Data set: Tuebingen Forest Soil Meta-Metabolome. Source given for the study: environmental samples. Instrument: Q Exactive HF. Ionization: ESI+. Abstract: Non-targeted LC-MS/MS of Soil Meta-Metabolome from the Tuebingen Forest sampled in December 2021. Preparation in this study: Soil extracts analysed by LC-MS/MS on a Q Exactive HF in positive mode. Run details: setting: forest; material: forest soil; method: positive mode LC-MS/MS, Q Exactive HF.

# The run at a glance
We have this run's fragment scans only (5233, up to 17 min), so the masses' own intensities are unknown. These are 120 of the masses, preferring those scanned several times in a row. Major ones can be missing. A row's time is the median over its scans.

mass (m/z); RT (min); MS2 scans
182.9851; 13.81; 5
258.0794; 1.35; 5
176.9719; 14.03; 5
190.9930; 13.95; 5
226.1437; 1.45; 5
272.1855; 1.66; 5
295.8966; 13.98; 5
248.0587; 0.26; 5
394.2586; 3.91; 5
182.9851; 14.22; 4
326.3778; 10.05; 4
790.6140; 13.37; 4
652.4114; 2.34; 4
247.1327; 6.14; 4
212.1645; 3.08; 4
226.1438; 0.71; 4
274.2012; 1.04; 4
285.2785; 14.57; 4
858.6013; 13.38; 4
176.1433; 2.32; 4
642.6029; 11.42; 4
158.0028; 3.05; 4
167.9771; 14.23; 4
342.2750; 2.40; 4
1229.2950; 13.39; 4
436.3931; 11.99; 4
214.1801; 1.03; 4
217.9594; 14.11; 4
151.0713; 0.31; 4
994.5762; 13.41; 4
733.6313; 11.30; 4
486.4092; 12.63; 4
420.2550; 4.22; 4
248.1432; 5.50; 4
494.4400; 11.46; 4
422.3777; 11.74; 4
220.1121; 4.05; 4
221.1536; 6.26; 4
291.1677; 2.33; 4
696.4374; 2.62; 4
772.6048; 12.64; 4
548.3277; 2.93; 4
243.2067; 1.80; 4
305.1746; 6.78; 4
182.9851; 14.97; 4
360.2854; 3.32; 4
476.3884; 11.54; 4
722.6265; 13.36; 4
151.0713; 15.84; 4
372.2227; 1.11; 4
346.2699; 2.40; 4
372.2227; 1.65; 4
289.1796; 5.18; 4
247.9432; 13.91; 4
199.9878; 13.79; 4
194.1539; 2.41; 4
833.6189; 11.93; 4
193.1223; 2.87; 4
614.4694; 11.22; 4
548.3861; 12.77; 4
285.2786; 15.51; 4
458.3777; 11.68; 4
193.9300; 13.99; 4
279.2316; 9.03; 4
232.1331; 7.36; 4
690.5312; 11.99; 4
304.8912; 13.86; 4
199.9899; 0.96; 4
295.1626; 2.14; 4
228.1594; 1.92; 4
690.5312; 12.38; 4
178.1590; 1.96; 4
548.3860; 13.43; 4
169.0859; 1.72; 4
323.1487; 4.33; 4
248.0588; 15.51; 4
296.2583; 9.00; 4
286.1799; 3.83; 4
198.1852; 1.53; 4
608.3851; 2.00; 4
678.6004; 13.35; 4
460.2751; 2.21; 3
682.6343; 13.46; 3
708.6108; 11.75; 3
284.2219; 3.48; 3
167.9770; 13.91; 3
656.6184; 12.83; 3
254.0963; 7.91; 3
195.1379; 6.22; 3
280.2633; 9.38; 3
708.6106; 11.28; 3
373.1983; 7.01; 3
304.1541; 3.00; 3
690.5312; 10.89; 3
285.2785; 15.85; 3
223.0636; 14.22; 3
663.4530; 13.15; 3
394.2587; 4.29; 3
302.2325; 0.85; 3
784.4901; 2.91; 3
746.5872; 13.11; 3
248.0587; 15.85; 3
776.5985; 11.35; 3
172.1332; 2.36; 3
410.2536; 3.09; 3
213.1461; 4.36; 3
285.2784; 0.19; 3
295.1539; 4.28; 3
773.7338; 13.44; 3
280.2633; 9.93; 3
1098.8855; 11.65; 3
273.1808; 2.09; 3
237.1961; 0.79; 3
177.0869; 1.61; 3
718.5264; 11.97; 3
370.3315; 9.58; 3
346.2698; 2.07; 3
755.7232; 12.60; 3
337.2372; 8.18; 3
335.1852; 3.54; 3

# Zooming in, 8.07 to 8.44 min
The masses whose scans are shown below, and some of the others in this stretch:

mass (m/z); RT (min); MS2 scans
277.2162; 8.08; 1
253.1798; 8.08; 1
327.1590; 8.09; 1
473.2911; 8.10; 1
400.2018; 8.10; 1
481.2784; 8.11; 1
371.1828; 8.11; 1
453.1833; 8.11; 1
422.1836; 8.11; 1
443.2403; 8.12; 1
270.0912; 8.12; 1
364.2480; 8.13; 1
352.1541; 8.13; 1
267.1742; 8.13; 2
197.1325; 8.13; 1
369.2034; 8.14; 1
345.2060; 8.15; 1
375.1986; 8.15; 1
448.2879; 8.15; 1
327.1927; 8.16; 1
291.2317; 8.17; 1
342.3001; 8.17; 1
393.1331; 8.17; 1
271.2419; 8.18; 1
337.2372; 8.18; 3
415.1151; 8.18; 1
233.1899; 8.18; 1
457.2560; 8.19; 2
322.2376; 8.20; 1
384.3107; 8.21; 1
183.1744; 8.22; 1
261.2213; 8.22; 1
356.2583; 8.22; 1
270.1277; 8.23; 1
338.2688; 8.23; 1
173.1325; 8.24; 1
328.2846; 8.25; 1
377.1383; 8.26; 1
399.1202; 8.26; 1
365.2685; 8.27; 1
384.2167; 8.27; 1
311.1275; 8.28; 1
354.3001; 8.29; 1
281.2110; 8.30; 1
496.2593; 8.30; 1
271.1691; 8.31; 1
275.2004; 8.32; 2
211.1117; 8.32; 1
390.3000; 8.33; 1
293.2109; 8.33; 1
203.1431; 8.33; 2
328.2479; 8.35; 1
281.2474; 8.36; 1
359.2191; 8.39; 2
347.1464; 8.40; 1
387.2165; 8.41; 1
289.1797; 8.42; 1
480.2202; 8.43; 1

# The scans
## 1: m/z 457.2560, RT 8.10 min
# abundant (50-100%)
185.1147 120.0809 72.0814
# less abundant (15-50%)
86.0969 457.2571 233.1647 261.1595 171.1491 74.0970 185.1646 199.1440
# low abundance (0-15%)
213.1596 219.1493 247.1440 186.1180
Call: Small ions: 171.1491 C9H19N2O+, 120.0809 C8H10N+, 86.0969 C5H12N+, 74.0970 C4H12N+, 72.0814 C4H10N+. Often a marker: 120.0809 (phenylalanine immonium), 86.0969 (leucine or isoleucine immonium); isomers are possible. Ranked ion formulas (unconfirmed): C23H33N6O4+, score 0.09.

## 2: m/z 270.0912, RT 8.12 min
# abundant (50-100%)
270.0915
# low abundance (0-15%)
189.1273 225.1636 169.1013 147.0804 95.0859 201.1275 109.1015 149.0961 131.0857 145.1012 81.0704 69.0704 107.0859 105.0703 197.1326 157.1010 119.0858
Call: Small ions: 149.0961 C10H13O+, 147.0804 C10H11O+, 119.0858 C9H11+, 109.1015 C8H13+, 107.0859 C8H11+, 105.0703 C8H9+, 95.0859 C7H11+, 81.0704 C6H9+, 69.0704 C5H9+.

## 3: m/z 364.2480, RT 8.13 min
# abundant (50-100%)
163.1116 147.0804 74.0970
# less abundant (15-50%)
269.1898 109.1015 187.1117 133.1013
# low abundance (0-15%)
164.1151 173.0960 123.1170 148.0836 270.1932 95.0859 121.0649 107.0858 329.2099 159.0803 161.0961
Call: The ion is C21H34NO4+.
Peaks: 95.0859 C7H11+; 107.0858 C8H11+; 109.1015 C8H13+; 121.0649 C8H9O+; 123.1170 C9H15+; 147.0804 C10H11O+; 159.0803 C11H11O+; 161.0961 C11H13O+; 163.1116 C11H15O+; 173.0960 C12H13O+ (C9H21NO3 lost); 187.1117 C13H15O+ (C8H19NO3 lost); 269.1898 C19H25O+

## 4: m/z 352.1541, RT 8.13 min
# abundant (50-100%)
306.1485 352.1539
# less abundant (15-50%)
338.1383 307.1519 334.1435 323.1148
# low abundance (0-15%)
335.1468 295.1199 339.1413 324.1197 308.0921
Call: The ion is C21H22NO4+.
Peaks: 306.1485 C20H20NO2+ (CH2O2 lost); 308.0921 C18H14NO4+ (C3H8 lost); 323.1148 C19H17NO4+•; 334.1435 C21H20NO3+ (H2O lost); 338.1383 C20H20NO4+ (CH2 lost); 352.1539 C21H22NO4+ (precursor)

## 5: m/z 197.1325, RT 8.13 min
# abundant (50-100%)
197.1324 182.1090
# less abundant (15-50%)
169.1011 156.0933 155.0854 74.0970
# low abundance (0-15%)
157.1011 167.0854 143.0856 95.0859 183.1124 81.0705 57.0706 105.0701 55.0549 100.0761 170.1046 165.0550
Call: The ion is C15H17+.
Peaks: 55.0549 C4H7+ (C11H10 lost); 57.0706 C4H9+ (C11H8 lost); 81.0705 C6H9+ (C9H8 lost); 95.0859 C7H11+ (C8H6 lost); 105.0701 C8H9+ (C7H8 lost); 143.0856 C11H11+ (C4H6 lost); 155.0854 C12H11+ (C3H6 lost); 156.0933 C12H12+•; 157.1011 C12H13+ (C3H4 lost); 167.0854 C13H11+ (C2H6 lost); 169.1011 C13H13+ (C2H4 lost); 182.1090 C14H14+•; 197.1324 C15H17+ (precursor)

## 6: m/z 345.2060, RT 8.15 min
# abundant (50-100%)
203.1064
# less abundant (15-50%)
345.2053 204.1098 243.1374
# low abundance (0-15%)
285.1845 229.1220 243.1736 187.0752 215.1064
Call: Likely formula C21H28O4 ([M+H]+, ion C21H29O4+). Class: Prenol lipids.
Structure candidates for C21H28O4 [M+H]+, most likely first: COC(=O)C1(C)CCCC2(C)c3cc(O)c(C(C)C)cc3C(=O)CC12 (13%); COC(=O)C1(C)CCCC2(C)c3cc(OC)c(C(C)=O)cc3CCC12 (10%); COC(=O)C1(C)CCCC2(C)c3ccc(C(C)C)cc3OC(=O)CC12 (5%); something else (72%)
Peaks: 187.0752 C12H11O2+ (C9H18O2 lost); 203.1064 C13H15O2+ (C8H14O2 lost); 215.1064 C14H15O2+ (C7H14O2 lost); 229.1220 C15H17O2+ (C6H12O2 lost); 243.1374 C16H19O2+ (C5H10O2 lost); 285.1845 C19H25O2+ (C2H4O2 lost); 345.2053 C21H29O4+ (precursor)

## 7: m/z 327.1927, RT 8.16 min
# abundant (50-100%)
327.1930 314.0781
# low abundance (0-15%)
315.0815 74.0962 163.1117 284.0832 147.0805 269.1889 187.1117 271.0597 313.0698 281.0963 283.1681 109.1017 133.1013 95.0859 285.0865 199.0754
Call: Small ions: 163.1117 C11H15O+, 109.1017 C8H13+, 95.0859 C7H11+, 74.0962 C4H12N+.

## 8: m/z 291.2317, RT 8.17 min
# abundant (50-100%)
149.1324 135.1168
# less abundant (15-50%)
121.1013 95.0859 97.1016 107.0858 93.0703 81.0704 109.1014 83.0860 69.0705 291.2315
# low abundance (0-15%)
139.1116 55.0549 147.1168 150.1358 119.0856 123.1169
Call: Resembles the [M+H-H2O]+ spectrum of FA 18:3;O (m/z 277.2162); the precursor differs by +CH2. Ion formula C19H31O2+. Suggests one more CH2 (methylated form or homolog). Treat the relationship as a lead only.
Peaks: 55.0549 C4H7+; 69.0705 C5H9+; 81.0704 C6H9+; 83.0860 C6H11+; 93.0703 C7H9+ (C12H22O2 lost); 95.0859 C7H11+ (C12H20O2 lost); 97.1016 C7H13+ (C12H18O2 lost); 107.0858 C8H11+ (C11H20O2 lost); 109.1014 C8H13+ (C11H18O2 lost); 119.0856 C9H11+ (C10H20O2 lost); 123.1169 C9H15+ (C10H16O2 lost); 135.1168 C10H15+ (C9H16O2 lost); 149.1324 C11H17+ (C8H14O2 lost); 291.2315 C19H31O2+ (precursor)

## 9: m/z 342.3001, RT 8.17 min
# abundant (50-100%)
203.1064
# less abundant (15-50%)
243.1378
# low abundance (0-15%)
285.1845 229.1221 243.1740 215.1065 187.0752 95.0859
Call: The ion is C20H40NO3+. A better scan would help confirm this. Some main peaks are unassigned, so the spectrum may be mixed.

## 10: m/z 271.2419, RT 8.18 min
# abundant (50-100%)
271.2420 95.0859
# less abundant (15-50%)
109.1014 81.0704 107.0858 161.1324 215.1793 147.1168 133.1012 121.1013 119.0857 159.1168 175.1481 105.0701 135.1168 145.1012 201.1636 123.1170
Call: The ion is C20H31+.
Peaks: 81.0704 C6H9+ (C14H22 lost); 95.0859 C7H11+ (C13H20 lost); 105.0701 C8H9+ (C12H22 lost); 107.0858 C8H11+ (C12H20 lost); 109.1014 C8H13+ (C12H18 lost); 119.0857 C9H11+ (C11H20 lost); 123.1170 C9H15+ (C11H16 lost); 135.1168 C10H15+ (C10H16 lost); 161.1324 C12H17+ (C8H14 lost); 175.1481 C13H19+ (C7H12 lost); 201.1636 C15H21+ (C5H10 lost); 215.1793 C16H23+ (C4H8 lost); 271.2420 C20H31+ (precursor)

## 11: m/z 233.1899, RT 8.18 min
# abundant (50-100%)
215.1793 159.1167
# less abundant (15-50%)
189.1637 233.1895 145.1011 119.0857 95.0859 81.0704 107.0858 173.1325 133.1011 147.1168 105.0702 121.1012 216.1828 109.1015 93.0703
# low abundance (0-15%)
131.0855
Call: The ion is C16H25O+.
Peaks: 81.0704 C6H9+ (C10H16O lost); 93.0703 C7H9+ (C9H16O lost); 95.0859 C7H11+ (C9H14O lost); 105.0702 C8H9+ (C8H16O lost); 107.0858 C8H11+ (C8H14O lost); 109.1015 C8H13+ (C8H12O lost); 119.0857 C9H11+ (C7H14O lost); 173.1325 C13H17+ (C3H8O lost); 189.1637 C14H21+ (C2H4O lost); 215.1793 C16H23+ (H2O lost); 233.1895 C16H25O+ (precursor)

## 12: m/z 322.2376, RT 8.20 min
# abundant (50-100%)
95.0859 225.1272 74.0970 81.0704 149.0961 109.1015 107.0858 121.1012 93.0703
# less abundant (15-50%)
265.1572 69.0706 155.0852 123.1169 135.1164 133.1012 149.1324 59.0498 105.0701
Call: The ion is C19H32NO3+.
Peaks: 59.0498 C3H7O+; 69.0706 C5H9+; 81.0704 C6H9+; 93.0703 C7H9+; 95.0859 C7H11+; 105.0701 C8H9+; 107.0858 C8H11+; 109.1015 C8H13+; 123.1169 C9H15+ (C10H17NO3 lost); 135.1164 C10H15+ (C9H17NO3 lost); 149.0961 C10H13O+ (C9H19NO2 lost); 149.1324 C11H17+ (C8H15NO3 lost); 155.0852 C12H11+

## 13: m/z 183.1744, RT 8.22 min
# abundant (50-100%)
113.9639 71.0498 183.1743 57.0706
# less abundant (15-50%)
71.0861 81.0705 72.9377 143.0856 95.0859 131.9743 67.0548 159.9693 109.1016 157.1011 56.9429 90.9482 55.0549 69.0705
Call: Likely formula C12H22O ([M+H]+, ion C12H23O+).

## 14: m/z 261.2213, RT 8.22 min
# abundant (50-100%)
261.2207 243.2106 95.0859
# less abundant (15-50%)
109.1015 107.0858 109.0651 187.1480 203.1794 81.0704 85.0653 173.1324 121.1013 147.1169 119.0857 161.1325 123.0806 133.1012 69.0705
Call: The ion is C18H29O+.
Peaks: 69.0705 C5H9+ (C13H20O lost); 81.0704 C6H9+ (C12H20O lost); 85.0653 C5H9O+ (C13H20 lost); 95.0859 C7H11+ (C11H18O lost); 107.0858 C8H11+ (C10H18O lost); 109.0651 C7H9O+ (C11H20 lost); 109.1015 C8H13+ (C10H16O lost); 119.0857 C9H11+ (C9H18O lost); 123.0806 C8H11O+ (C10H18 lost); 161.1325 C12H17+ (C6H12O lost); 173.1324 C13H17+ (C5H12O lost); 187.1480 C14H19+ (C4H10O lost); 203.1794 C15H23+ (C3H6O lost); 243.2106 C18H27+ (H2O lost); 261.2207 C18H29O+ (precursor)

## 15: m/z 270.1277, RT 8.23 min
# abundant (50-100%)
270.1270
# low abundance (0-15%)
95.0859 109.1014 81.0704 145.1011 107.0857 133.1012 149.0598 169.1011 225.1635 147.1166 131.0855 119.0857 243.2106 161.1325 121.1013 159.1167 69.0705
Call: Small ions: 119.0857 C9H11+, 109.1014 C8H13+, 107.0857 C8H11+, 95.0859 C7H11+, 81.0704 C6H9+, 69.0705 C5H9+. Ranked ion formulas (unconfirmed): C20H16N+, score 0.71.

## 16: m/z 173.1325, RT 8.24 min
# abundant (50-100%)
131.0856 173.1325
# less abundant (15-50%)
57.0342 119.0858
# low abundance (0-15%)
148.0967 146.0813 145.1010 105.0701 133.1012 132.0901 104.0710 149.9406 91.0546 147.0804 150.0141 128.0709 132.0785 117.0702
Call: The ion is C13H17+. May be an in-source fragment.
Peaks: 91.0546 C7H7+ (C6H10 lost); 105.0701 C8H9+ (C5H8 lost); 117.0702 C9H9+ (C4H8 lost); 119.0858 C9H11+ (C4H6 lost); 173.1325 C13H17+ (precursor)

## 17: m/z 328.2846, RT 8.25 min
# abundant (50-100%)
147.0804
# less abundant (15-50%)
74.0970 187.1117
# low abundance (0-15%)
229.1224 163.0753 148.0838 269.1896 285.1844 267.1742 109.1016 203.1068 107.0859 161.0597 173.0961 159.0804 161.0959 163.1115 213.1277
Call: The ion is C19H38NO3+.
Peaks: 74.0970 C4H12N+; 107.0859 C8H11+; 109.1016 C8H13+; 147.0804 C10H11O+; 161.0959 C11H13O+; 163.1115 C11H15O+

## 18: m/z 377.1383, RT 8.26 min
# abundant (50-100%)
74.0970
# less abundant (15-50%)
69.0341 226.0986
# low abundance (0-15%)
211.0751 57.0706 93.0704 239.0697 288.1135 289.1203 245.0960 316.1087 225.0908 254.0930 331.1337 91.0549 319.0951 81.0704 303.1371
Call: Small ions: 93.0704 C7H9+, 81.0704 C6H9+, 74.0970 C4H12N+.

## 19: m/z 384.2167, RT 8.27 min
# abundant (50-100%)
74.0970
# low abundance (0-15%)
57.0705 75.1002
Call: Ranked ion formulas (unconfirmed): C23H30NO4+, score 0.88. Top candidate: [M+H]+ of C23H29NO4. If C23H30NO4+: assigned product ions: 74.0970 C4H12N+, 57.0705 C4H9+.

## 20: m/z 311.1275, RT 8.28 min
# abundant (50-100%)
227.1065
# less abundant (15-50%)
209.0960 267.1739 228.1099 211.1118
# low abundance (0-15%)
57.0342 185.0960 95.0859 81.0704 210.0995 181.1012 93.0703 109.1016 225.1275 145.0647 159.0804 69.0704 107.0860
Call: Ion formula probably C19H19O4+.
Peaks: 57.0342 C3H5O+; 69.0704 C5H9+; 81.0704 C6H9+; 93.0703 C7H9+; 95.0859 C7H11+; 107.0860 C8H11+; 109.1016 C8H13+; 145.0647 C10H9O+ (C9H10O3 lost); 159.0804 C11H11O+ (C8H8O3 lost); 181.1012 C14H13+ (C5H6O4 lost); 185.0960 C13H13O+ (C6H6O3 lost); 209.0960 C15H13O+ (C4H6O3 lost); 211.1118 C15H15O+ (C4H4O3 lost); 225.1275 C16H17O+ (C3H2O3 lost); 227.1065 C15H15O2+ (C4H4O2 lost)

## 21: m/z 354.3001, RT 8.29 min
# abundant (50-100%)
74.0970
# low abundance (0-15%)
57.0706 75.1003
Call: The ion is C21H40NO3+.
Peaks: 57.0706 C4H9+

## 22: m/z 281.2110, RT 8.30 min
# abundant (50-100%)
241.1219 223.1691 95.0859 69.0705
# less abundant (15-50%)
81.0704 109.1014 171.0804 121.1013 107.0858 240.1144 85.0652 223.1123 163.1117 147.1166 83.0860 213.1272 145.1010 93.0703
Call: The ion is C17H29O3+.
Structure candidates for C17H28O3 [M+H]+, most likely first: 1,9-Caryolanediol 9-acetate, CC(=O)OC1CCC2(O)CC1(C)CCC1C2CC1(C)C (10%); CC(=O)OC1CCC(C)(O)C2C=C(C(C)C)CCC12C (8%); COC(=O)CC=C(C)CCC1C(C)=CCC(O)C1(C)C (6%); juvenile hormone II, CCC1(C)OC1CCC(C)=CCCC(C)=CC(=O)OC (6%); something else (70%)
Peaks: 69.0705 C5H9+; 81.0704 C6H9+; 83.0860 C6H11+ (C11H18O3 lost); 85.0652 C5H9O+ (C12H20O2 lost); 93.0703 C7H9+ (C10H20O3 lost); 95.0859 C7H11+ (C10H18O3 lost); 107.0858 C8H11+ (C9H18O3 lost); 109.1014 C8H13+ (C9H16O3 lost); 163.1117 C11H15O+ (C6H14O2 lost); 223.1691 C14H23O2+ (C3H6O lost)

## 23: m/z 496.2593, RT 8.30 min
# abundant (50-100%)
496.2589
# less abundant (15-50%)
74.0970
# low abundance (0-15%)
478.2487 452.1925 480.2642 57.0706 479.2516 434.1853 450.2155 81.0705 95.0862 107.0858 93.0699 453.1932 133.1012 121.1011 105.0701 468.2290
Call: Losses from the precursor: H2O to 478.2487. Ranked ion formulas (unconfirmed): C31H34N3O3+, score 0.70. Top candidate: [M+H]+ of C31H33N3O3. If C31H34N3O3+: assigned ions: 478.2487 C31H32N3O2+, 468.2290 C29H30N3O3+, 107.0858 C8H11+, 105.0701 C8H9+, 95.0862 C7H11+, 93.0699 C7H9+, 81.0705 C6H9+, 74.0970 C4H12N+, 57.0706 C4H9+.

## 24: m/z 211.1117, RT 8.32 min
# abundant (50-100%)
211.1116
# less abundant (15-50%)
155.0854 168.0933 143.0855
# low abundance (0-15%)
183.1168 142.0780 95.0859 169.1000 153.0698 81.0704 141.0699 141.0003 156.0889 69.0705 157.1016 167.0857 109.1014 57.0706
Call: The ion is C15H15O+.
Peaks: 57.0706 C4H9+ (C11H6O lost); 69.0705 C5H9+ (C10H6O lost); 81.0704 C6H9+ (C9H6O lost); 95.0859 C7H11+ (C8H4O lost); 141.0699 C11H9+ (C4H6O lost); 142.0780 C11H10+•; 143.0855 C11H11+ (C4H4O lost); 153.0698 C12H9+ (C3H6O lost); 155.0854 C12H11+ (C3H4O lost); 157.1016 C12H13+ (C3H2O lost); 167.0857 C13H11+ (C2H4O lost); 168.0933 C13H12+•; 183.1168 C14H15+ (CO lost); 211.1116 C15H15O+ (precursor)

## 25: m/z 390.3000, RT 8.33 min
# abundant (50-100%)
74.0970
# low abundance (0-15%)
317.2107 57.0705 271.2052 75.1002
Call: The ion is C24H40NO3+.
Peaks: 57.0705 C4H9+; 74.0970 C4H12N+; 271.2052 C19H27O+ (C5H13NO2 lost); 317.2107 C20H29O3+ (C4H11N lost)

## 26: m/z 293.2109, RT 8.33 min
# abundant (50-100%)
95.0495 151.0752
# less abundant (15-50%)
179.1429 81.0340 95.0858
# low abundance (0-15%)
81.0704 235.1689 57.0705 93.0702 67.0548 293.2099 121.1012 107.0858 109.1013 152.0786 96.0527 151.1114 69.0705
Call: The ion is C18H29O3+.
Peaks: 57.0705 C4H9+; 67.0548 C5H7+; 69.0705 C5H9+; 81.0340 C5H5O+; 81.0704 C6H9+; 93.0702 C7H9+; 95.0495 C6H7O+ (C12H22O2 lost); 95.0858 C7H11+ (C11H18O3 lost); 107.0858 C8H11+ (C10H18O3 lost); 109.1013 C8H13+ (C10H16O3 lost); 151.0752 C9H11O2+ (C9H18O lost); 151.1114 C10H15O+ (C8H14O2 lost); 179.1429 C12H19O+ (C6H10O2 lost); 235.1689 C15H23O2+ (C3H6O lost); 293.2099 C18H29O3+ (precursor)

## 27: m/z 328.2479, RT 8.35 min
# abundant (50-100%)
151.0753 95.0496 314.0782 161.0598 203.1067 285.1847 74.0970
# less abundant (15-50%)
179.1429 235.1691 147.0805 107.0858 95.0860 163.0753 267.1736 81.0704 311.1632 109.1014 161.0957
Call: Ion formula probably C18H34NO4+.
Peaks: 74.0970 C4H12N+; 81.0704 C6H9+; 95.0496 C6H7O+; 95.0860 C7H11+; 107.0858 C8H11+; 109.1014 C8H13+; 147.0805 C10H11O+; 151.0753 C9H11O2+; 161.0598 C10H9O2+; 161.0957 C11H13O+; 163.0753 C10H11O2+; 179.1429 C12H19O+ (C6H15NO3 lost); 235.1691 C15H23O2+

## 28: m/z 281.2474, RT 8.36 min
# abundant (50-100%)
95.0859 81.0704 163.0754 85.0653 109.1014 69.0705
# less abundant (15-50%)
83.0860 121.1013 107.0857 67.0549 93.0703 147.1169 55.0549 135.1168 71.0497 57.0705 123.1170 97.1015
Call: The ion is C18H33O2+.
Peaks: 55.0549 C4H7+; 57.0705 C4H9+; 67.0549 C5H7+; 69.0705 C5H9+; 71.0497 C4H7O+; 81.0704 C6H9+; 83.0860 C6H11+ (C12H22O2 lost); 85.0653 C5H9O+ (C13H24O lost); 93.0703 C7H9+ (C11H24O2 lost); 95.0859 C7H11+ (C11H22O2 lost); 97.1015 C7H13+ (C11H20O2 lost); 107.0857 C8H11+ (C10H22O2 lost); 109.1014 C8H13+ (C10H20O2 lost); 123.1170 C9H15+ (C9H18O2 lost); 135.1168 C10H15+ (C8H18O2 lost)

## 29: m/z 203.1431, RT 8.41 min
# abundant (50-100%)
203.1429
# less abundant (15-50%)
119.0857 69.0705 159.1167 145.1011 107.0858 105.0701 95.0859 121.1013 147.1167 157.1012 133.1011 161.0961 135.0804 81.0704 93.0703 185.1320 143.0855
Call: The ion is C14H19O+.
Peaks: 69.0705 C5H9+ (C9H10O lost); 81.0704 C6H9+ (C8H10O lost); 93.0703 C7H9+ (C7H10O lost); 95.0859 C7H11+ (C7H8O lost); 105.0701 C8H9+ (C6H10O lost); 107.0858 C8H11+ (C6H8O lost); 119.0857 C9H11+ (C5H8O lost); 135.0804 C9H11O+ (C5H8 lost); 143.0855 C11H11+ (C3H8O lost); 157.1012 C12H13+ (C2H6O lost); 161.0961 C11H13O+ (C3H6 lost); 185.1320 C14H17+ (H2O lost); 203.1429 C14H19O+ (precursor)

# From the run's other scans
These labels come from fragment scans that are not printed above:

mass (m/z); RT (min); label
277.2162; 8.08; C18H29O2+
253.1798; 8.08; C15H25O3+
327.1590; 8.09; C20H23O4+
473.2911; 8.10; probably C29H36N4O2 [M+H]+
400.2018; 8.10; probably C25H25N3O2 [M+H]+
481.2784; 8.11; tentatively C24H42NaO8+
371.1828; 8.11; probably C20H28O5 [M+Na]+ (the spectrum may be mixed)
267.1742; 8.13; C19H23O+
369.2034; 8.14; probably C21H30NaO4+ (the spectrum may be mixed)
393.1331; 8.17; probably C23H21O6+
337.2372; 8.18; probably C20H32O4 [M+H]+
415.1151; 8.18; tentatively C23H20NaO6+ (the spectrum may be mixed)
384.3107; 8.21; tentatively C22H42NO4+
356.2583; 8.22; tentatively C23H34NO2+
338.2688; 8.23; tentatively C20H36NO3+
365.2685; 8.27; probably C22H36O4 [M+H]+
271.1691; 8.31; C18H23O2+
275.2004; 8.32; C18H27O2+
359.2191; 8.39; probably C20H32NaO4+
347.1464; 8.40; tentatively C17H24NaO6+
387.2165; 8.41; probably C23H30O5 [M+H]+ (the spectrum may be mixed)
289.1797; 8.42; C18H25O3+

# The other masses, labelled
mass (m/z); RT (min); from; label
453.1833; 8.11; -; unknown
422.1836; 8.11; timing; probably [M+Na]+ of the molecule that gives 400.2018 (C25H25N3O2)
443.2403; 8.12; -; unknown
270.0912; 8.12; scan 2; unknown
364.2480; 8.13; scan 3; C21H34NO4+
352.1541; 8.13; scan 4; C21H22NO4+
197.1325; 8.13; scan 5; C15H17+
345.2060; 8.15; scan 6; probably C21H28O4 [M+H]+
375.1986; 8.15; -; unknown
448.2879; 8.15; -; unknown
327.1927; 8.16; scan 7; unknown
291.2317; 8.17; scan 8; C19H31O2+
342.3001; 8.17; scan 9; probably C20H40NO3+ (the spectrum may be mixed)
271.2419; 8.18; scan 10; C20H31+
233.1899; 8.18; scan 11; C16H25O+
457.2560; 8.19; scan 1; unknown
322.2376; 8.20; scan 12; C19H32NO3+
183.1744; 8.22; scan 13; probably C12H22O [M+H]+
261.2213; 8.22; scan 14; C18H29O+
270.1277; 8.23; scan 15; unknown
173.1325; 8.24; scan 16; C13H17+
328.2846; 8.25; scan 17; C19H38NO3+
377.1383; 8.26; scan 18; unknown
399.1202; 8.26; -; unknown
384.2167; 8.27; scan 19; unknown
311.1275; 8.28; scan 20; tentatively C19H19O4+
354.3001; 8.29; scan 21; C21H40NO3+
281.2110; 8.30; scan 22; C17H29O3+
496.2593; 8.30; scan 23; unknown
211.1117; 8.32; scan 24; C15H15O+
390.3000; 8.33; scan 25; C24H40NO3+
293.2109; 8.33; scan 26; C18H29O3+
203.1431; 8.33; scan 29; C14H19O+
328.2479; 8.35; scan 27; tentatively C18H34NO4+
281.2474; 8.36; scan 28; C18H33O2+
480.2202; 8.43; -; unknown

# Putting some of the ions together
- At 8.10 min, 2 masses probably come from one molecule, C25H25N3O2: 400.2018 [M+H]+ and 422.1836 [M+Na]+.